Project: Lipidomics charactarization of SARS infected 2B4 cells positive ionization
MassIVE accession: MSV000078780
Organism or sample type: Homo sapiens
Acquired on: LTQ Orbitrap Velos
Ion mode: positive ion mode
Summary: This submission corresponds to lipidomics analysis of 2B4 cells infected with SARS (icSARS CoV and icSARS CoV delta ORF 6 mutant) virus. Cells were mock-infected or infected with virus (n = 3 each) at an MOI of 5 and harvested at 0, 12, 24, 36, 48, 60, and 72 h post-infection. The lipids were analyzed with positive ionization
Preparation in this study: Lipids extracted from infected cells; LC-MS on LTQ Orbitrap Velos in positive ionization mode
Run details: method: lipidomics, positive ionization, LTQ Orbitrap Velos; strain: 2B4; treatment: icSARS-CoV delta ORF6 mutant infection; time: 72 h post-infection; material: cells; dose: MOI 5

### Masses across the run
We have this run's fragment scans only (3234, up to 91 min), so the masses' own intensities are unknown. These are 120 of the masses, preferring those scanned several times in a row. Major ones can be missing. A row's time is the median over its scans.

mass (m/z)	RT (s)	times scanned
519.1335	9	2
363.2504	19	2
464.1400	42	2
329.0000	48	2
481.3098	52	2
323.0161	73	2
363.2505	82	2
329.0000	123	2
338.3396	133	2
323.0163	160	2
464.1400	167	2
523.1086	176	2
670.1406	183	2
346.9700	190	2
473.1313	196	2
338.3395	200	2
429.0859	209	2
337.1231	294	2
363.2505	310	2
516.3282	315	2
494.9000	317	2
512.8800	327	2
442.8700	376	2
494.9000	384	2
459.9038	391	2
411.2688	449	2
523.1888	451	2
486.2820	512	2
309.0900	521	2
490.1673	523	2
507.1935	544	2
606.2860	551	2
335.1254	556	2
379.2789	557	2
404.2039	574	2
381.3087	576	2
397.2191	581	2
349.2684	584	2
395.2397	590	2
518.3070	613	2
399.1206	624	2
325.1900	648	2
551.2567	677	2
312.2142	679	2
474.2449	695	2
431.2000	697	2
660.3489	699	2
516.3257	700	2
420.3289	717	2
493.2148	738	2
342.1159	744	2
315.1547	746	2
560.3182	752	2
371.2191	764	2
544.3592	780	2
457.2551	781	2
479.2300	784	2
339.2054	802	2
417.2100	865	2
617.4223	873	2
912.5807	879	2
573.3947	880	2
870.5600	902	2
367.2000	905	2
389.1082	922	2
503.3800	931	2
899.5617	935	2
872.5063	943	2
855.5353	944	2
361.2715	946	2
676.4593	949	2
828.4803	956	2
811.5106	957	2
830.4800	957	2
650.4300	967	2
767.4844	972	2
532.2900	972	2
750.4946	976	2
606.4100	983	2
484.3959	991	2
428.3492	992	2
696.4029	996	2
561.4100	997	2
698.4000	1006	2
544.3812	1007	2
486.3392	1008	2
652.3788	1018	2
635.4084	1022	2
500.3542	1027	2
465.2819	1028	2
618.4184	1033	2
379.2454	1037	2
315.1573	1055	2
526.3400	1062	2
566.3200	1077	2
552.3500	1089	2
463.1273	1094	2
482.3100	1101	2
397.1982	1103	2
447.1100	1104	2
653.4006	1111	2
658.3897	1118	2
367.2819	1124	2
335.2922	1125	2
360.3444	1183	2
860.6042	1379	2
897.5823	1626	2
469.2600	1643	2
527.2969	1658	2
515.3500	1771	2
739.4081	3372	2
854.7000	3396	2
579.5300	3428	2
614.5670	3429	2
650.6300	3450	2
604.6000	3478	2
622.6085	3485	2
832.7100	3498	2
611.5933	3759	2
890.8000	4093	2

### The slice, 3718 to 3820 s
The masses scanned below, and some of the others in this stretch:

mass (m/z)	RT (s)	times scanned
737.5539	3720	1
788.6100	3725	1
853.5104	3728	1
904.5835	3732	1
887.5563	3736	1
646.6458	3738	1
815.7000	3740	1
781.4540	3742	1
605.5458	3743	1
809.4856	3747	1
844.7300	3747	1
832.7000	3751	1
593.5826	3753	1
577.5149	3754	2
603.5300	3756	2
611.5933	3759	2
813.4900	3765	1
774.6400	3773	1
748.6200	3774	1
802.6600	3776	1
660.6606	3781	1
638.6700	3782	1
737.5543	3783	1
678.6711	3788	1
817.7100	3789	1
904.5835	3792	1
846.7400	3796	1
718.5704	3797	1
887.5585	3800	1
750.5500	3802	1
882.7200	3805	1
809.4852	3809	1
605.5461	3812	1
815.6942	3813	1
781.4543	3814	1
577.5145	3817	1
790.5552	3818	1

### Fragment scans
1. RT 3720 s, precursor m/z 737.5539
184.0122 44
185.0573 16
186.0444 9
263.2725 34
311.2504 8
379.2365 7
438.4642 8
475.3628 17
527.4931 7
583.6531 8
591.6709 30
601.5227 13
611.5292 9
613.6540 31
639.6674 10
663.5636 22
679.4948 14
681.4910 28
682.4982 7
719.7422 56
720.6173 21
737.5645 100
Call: Tentative composition C42H78N2O6P+. A better scan would help confirm this. (p = 0.73).
Fragment ions:
  263.2725 = C19H35+
  438.4642 = C29H60NO+
  681.4910 = C38H70N2O6P+ (C4H8 lost)
  737.5645 = C42H78N2O6P+ precursor

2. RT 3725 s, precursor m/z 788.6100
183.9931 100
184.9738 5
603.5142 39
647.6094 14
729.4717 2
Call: Ion C44H87NO8P+, likely [M+H]+ of C44H86NO8P; structure open. A better scan would help confirm this. (p = 0.82).
Fragment ions:
  647.6094 = C39H84O4P+

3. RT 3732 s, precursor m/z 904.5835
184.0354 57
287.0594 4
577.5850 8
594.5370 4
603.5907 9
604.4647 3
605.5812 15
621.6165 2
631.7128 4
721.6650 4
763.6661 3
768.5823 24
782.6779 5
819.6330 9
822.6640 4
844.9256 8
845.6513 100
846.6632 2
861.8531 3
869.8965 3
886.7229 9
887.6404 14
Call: Tentative composition C47H87NO13P+. Much of the strong signal is not assigned to this ion.

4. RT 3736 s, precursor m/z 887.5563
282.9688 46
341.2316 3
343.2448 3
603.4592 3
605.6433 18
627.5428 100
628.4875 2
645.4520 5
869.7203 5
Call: Ion C45H85NaO13P+, likely [M+Na]+ of C45H85O13P; structure open. A better scan would help confirm this. (p = 0.90)

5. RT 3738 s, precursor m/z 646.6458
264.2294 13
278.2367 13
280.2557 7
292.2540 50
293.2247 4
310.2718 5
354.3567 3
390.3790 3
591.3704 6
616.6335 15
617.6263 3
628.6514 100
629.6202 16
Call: Tentative composition C43H84NO2+. A better scan would help confirm this. Much of the strong signal is not assigned to this ion.

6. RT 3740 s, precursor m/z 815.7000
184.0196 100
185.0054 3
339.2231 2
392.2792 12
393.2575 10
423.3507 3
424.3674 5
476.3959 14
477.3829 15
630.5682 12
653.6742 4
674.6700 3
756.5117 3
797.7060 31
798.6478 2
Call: Ion formula C47H96N2O6P+; adduct and structure open.

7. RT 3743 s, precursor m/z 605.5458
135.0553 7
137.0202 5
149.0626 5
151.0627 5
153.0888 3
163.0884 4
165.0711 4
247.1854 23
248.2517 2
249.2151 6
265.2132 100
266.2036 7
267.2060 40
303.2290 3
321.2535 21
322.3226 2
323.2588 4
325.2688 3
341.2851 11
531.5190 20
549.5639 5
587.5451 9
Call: Ion C39H73O4+, likely [M+H-H2O]+ of C39H74O5; structure open. (p = 0.88). Likely class: Glycerolipids. A better scan would help confirm this.
Fragment ions:
  265.2132 = C17H29O2+
  321.2535 = C24H33+
  549.5639 = C37H73O2+ (C2O2 lost)

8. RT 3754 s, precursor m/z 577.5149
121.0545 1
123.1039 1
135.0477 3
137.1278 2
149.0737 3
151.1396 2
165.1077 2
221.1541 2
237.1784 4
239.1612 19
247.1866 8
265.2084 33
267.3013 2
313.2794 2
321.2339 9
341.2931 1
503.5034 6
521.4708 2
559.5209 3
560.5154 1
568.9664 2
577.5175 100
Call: Ion formula C37H69O4+; adduct and structure open. A better scan would help confirm this.

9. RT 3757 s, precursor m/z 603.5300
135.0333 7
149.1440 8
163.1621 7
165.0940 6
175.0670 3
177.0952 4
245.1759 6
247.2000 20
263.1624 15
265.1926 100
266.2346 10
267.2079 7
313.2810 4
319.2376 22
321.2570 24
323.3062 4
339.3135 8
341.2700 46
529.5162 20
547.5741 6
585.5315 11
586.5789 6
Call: Tentative composition C39H71O4+. A better scan would help confirm this. (p = 0.83).
Fragment ions:
  245.1759 = C13H25O4+
  263.1624 = C16H23O3+
  265.1926 = C20H25+
  267.2079 = C20H27+
  319.2376 = C24H31+
  321.2570 = C24H33+
  341.2700 = C20H37O4+

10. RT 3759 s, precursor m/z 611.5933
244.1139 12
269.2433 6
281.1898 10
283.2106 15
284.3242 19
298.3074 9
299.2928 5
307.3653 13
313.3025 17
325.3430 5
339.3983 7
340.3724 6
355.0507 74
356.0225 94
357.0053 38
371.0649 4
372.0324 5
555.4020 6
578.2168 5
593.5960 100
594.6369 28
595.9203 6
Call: Tentative composition C39H79O4+. A better scan would help confirm this. Much of the strong signal is not assigned to this ion.

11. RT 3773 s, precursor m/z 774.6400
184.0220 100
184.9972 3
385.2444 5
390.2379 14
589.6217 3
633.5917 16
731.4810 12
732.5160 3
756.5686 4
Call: Tentative composition C44H89NO7P+. Much of the strong signal is not assigned to this ion.

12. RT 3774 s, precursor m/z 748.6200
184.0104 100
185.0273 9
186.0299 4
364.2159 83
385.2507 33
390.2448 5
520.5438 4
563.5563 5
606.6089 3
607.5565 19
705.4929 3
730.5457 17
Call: Tentative formulas, best first: C42H87NO7P+ 0.37.

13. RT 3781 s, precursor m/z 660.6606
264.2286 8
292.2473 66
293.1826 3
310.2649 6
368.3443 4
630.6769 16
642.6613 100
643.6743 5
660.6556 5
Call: Tentative composition C44H86NO2+. Much of the strong signal is not assigned to this ion.

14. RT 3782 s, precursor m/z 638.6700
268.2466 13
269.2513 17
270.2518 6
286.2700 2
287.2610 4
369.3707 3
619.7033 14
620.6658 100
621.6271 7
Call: Reads as inorganic or metal-containing ion. A better scan would help confirm this. (p = 0.75)

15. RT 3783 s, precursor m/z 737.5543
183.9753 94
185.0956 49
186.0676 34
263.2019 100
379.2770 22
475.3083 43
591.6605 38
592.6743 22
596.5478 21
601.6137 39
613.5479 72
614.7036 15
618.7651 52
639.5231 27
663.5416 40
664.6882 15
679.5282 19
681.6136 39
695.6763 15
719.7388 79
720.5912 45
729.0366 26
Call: Tentative composition C42H78N2O6P+. A better scan would help confirm this.

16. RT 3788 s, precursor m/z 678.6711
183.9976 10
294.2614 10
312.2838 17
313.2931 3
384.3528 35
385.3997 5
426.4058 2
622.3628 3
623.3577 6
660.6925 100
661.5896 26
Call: Tentative composition C44H88NO3+. A better scan would help confirm this.

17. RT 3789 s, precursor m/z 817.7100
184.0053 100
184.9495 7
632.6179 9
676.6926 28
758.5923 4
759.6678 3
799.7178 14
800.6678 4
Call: Ion formula C47H98N2O6P+; adduct and structure open. Much of the strong signal is not assigned to this ion.

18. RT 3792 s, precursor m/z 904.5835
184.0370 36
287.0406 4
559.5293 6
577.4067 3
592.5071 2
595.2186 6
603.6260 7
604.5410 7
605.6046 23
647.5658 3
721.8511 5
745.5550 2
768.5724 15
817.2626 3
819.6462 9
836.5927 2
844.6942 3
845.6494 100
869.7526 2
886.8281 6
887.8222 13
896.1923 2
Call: Tentative composition C47H87NO13P+. Much of the strong signal is not assigned to this ion.

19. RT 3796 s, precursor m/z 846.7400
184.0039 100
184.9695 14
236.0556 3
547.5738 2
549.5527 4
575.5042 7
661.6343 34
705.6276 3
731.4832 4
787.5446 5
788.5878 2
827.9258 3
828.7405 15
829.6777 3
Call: Tentative composition C53H100NO6+. A better scan would help confirm this.

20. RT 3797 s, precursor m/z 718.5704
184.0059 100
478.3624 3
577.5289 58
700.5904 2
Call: Tentative composition C40H81NO7P+. A better scan would help confirm this.

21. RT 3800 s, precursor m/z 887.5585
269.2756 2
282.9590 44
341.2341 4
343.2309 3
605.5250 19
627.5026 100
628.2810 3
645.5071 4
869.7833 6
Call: Ion C45H85NaO13P+, likely [M+Na]+ of C45H85O13P; structure open. A better scan would help confirm this. (p = 0.90)

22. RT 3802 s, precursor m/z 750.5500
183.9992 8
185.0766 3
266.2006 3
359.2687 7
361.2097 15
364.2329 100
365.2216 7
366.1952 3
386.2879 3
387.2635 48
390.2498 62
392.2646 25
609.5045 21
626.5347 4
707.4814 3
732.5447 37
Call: Neutral losses: H2O to 732.5447. Tentative formulas, best first: C43H76NO9+ 0.25.

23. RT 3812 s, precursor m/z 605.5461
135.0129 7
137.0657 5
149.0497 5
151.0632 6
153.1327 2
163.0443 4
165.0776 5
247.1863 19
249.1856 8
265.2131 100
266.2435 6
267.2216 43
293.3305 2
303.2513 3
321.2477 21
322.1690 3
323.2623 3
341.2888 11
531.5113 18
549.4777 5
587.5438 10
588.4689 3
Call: Tentative composition C39H73O4+.
Fragment ions:
  249.1856 = C16H25O2+
  265.2131 = C17H29O2+
  531.5113 = C36H67O2+ (C3H6O2 lost)
  587.5438 = C39H71O3+ (H2O lost)

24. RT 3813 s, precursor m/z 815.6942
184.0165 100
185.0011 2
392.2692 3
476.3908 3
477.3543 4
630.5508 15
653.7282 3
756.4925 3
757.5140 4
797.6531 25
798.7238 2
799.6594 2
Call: Tentatively the lipid SM 42:1;O2 (C47H95N2O6P, [M+H]+). A better scan would help confirm this. (p = 0.60).
Fragment ions:
  184.0165 = C7H7NO3P+

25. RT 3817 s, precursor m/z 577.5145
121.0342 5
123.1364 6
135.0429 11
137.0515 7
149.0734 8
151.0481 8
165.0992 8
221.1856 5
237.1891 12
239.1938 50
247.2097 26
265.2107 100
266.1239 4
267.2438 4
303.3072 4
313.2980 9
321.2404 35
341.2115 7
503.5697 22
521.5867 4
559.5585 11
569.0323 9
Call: Tentative composition C37H69O4+. A better scan would help confirm this.

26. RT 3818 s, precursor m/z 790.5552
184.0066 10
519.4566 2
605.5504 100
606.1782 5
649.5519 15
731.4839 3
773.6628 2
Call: PS 36:1, C42H80NO10P, [M+H]+; phosphatidylserine by its class-specific fragments.
Fragment ions:
  605.5504 = C39H73O4+

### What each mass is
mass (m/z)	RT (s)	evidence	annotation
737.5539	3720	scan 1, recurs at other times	tentatively C42H78N2O6P+ (perhaps background, or a peak's tail)
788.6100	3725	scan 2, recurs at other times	probably C44H86NO8P [M+H]+ (perhaps background, or a peak's tail)
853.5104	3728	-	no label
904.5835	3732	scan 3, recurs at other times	tentatively C47H87NO13P+ (the spectrum may be mixed) (perhaps background, or a peak's tail)
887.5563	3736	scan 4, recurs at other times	probably C45H85O13P [M+Na]+ (perhaps background, or a peak's tail)
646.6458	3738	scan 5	tentatively C43H84NO2+ (the spectrum may be mixed)
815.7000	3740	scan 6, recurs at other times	probably C47H96N2O6P+ (perhaps background, or a peak's tail)
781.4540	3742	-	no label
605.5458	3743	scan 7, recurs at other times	probably C39H74O5 [M+H-H2O]+ (perhaps background, or a peak's tail)
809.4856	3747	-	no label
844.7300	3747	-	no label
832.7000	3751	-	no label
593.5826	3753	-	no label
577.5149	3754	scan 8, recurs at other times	probably C37H69O4+ (perhaps background, or a peak's tail)
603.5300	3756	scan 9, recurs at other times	tentatively C39H71O4+ (perhaps background, or a peak's tail)
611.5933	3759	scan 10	tentatively C39H79O4+ (the spectrum may be mixed)
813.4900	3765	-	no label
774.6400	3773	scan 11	tentatively C44H89NO7P+ (the spectrum may be mixed)
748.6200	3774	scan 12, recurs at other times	no label (perhaps background, or a peak's tail)
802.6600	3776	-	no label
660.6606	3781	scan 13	tentatively C44H86NO2+ (the spectrum may be mixed)
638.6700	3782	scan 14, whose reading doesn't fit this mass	no label
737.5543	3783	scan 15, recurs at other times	tentatively C42H78N2O6P+ (perhaps background, or a peak's tail)
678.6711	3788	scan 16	tentatively C44H88NO3+
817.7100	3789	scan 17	probably C47H98N2O6P+ (the spectrum may be mixed)
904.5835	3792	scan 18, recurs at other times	tentatively C47H87NO13P+ (the spectrum may be mixed) (perhaps background, or a peak's tail)
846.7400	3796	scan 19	tentatively C53H100NO6+
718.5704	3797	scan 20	tentatively C40H81NO7P+
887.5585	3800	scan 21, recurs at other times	probably C45H85O13P [M+Na]+ (perhaps background, or a peak's tail)
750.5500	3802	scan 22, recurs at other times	no label (perhaps background, or a peak's tail)
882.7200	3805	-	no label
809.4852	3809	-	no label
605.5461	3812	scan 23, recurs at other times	tentatively C39H73O4+ (perhaps background, or a peak's tail)
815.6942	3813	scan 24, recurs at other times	tentatively SM 42:1;O2, C47H95N2O6P [M+H]+ (perhaps background, or a peak's tail)
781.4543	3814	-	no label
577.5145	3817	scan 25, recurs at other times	tentatively C37H69O4+ (perhaps background, or a peak's tail)
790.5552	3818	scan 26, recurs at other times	PS 36:1, C42H80NO10P [M+H]+ (perhaps background, or a peak's tail)